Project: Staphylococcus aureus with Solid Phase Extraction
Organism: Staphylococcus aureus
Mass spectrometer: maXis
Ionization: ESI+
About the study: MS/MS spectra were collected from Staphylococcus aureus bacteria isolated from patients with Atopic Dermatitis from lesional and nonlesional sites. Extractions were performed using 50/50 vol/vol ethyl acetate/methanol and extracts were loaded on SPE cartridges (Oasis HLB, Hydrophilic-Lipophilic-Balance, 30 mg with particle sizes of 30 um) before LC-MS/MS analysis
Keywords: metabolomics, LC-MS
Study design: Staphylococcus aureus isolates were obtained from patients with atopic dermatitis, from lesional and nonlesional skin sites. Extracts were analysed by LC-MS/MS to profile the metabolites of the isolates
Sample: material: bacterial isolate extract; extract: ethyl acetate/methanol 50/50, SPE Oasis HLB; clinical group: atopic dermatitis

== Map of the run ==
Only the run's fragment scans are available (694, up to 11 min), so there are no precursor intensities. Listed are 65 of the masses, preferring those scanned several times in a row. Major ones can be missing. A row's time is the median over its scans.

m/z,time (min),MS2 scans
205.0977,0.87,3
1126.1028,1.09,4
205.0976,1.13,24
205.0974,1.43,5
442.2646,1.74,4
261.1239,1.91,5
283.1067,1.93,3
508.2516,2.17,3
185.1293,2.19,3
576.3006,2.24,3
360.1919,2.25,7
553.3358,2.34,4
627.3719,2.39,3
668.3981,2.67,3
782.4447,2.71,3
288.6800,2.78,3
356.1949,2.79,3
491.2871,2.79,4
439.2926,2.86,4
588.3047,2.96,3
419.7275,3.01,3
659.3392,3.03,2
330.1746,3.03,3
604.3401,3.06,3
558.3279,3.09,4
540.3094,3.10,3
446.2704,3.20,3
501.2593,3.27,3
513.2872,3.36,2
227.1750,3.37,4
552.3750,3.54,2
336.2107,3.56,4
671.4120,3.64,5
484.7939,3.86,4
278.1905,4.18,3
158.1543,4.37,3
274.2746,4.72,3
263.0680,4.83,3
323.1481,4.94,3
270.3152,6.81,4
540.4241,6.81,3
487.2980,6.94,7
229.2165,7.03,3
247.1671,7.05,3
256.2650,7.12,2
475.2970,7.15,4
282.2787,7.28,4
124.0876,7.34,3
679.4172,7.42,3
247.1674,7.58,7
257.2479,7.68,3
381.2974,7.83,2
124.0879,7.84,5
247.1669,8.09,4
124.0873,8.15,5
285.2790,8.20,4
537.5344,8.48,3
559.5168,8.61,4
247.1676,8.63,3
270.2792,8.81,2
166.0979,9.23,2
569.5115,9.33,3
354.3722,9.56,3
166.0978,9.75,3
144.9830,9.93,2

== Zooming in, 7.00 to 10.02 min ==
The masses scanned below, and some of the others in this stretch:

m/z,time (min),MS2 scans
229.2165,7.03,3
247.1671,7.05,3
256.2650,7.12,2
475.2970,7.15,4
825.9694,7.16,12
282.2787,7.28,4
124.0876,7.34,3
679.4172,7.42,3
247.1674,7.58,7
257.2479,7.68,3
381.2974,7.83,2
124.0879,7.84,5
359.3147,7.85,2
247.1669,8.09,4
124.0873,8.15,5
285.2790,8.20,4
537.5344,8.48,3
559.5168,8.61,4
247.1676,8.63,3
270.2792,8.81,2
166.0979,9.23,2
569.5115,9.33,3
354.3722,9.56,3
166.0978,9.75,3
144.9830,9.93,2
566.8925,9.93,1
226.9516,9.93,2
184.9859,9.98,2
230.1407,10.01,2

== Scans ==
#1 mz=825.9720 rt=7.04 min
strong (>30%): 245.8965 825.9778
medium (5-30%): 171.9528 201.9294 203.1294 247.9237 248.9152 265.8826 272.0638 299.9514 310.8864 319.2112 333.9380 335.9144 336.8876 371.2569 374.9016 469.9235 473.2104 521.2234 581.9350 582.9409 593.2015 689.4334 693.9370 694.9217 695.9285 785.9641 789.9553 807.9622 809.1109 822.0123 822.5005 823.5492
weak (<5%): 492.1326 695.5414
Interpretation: Losses from the precursor: H2O to 807.9622, 2 H2O to 789.9553. No confident formula. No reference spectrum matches.

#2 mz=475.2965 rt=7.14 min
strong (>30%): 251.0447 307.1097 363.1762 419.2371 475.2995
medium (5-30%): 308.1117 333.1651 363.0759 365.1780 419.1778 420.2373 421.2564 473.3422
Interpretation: Losses from the precursor: C4H8 to 419.2371. Peaks explained: 419.2371 C24H36O4P+, 307.1097 C16H20O4P+, 251.0447 C12H12O4P+. Ion C28H44O4P+, likely [M+H]+ of C28H43O4P; structure open. Likely class: Organic phosphoric acids and derivatives.

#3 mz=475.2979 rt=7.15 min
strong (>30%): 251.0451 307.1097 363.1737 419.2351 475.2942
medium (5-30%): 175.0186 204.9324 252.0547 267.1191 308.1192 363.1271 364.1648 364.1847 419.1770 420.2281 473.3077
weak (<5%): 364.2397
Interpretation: Losses from the precursor: C4H8 to 419.2351. Assigned product ions: 419.2351 C24H36O4P+, 363.1737 C20H28O4P+, 251.0451 C12H12O4P+. Ion C28H44O4P+, likely [M+H]+ of C28H43O4P; structure open. Likely class: Organic phosphoric acids and derivatives.

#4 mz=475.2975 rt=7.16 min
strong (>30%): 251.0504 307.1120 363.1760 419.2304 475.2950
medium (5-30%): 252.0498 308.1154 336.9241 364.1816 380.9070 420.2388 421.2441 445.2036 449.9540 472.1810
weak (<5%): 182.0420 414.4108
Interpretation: Ion C28H44O4P+, likely [M+H]+ of C28H43O4P; structure open.

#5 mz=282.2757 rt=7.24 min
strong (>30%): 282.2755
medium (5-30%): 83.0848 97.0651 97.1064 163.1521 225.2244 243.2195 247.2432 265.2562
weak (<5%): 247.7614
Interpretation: The ion is C18H36NO+. A better scan would help confirm this.

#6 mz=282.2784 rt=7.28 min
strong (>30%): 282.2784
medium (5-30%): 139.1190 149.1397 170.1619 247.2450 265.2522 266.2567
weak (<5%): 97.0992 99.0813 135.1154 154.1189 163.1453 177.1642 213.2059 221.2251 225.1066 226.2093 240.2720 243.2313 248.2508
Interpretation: Losses from the precursor: NH3 to 265.2522. Fragment formulas: 265.2522 C18H33O+, 221.2251 C16H29+, 135.1154 C10H15+, 99.0813 C6H11O+, 97.0992 C7H13+. Ion C18H36NO+, likely [M+H]+ of C18H35NO; structure open.

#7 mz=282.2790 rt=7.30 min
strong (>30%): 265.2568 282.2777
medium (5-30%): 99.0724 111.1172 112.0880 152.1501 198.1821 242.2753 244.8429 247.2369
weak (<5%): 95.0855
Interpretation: Tentative composition C18H36NO+.

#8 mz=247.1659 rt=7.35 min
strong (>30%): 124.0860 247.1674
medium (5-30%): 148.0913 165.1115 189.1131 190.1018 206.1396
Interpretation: Assigned ions: 206.1396 C10H16N5+, 189.1131 C10H13N4+, 165.1115 C8H13N4+, 124.0860 C6H10N3+. Tentative composition C12H19N6+.

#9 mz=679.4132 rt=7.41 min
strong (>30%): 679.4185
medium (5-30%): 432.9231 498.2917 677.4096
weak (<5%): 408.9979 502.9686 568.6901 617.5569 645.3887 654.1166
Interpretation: Tentative composition C39H60NaO8+. This ion alone may not settle the call.

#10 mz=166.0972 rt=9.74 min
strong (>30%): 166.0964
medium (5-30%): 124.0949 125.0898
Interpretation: The ion is C8H12N3O+. A better scan would help confirm this.

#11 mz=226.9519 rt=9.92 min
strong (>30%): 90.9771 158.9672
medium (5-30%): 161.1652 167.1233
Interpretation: Reads as salt cluster ion. A better scan would help confirm this.

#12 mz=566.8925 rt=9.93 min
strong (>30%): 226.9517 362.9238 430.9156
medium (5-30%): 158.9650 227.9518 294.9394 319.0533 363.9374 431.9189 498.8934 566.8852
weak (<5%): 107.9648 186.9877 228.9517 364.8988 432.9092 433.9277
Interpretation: Reads as salt cluster ion.

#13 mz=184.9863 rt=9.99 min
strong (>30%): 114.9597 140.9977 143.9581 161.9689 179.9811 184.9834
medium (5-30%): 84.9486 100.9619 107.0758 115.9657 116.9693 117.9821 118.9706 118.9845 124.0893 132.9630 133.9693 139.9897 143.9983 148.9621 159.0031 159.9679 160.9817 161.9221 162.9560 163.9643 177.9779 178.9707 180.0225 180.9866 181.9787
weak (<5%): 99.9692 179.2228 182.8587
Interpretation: Reads as inorganic or metal-containing ion. A better scan would help confirm this.

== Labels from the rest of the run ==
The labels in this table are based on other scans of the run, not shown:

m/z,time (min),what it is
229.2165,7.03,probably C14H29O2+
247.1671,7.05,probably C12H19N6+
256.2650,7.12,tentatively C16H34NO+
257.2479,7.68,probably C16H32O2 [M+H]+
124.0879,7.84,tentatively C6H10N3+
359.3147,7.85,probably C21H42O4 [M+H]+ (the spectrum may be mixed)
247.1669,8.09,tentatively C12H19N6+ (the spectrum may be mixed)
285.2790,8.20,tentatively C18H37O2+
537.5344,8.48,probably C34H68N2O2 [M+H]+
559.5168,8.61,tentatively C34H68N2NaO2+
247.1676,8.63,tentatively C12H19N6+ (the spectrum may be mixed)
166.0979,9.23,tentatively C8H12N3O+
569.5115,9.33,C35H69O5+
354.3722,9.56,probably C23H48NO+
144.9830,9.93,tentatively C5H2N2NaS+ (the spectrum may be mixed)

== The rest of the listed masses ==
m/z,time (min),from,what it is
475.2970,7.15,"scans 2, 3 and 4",probably C28H43O4P [M+H]+
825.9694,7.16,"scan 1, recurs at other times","unlabelled (perhaps background, or a peak's tail)"
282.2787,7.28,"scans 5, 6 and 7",probably C18H35NO [M+H]+
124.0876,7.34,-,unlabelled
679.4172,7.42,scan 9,tentatively C39H60NaO8+
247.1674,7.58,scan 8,tentatively C12H19N6+
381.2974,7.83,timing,probably [M+Na]+ of the molecule that gives 359.3147 (C21H42O4)
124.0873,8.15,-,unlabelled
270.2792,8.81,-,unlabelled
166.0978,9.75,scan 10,probably C8H12N3O+
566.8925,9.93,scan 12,probably a salt cluster ion
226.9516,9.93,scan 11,probably a salt cluster ion
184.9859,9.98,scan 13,probably an inorganic or metal-containing ion
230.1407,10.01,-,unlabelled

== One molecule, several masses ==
- At 7.85 min, 2 masses probably come from one molecule, C21H42O4: 359.3147 [M+H]+ and 381.2974 [M+Na]+.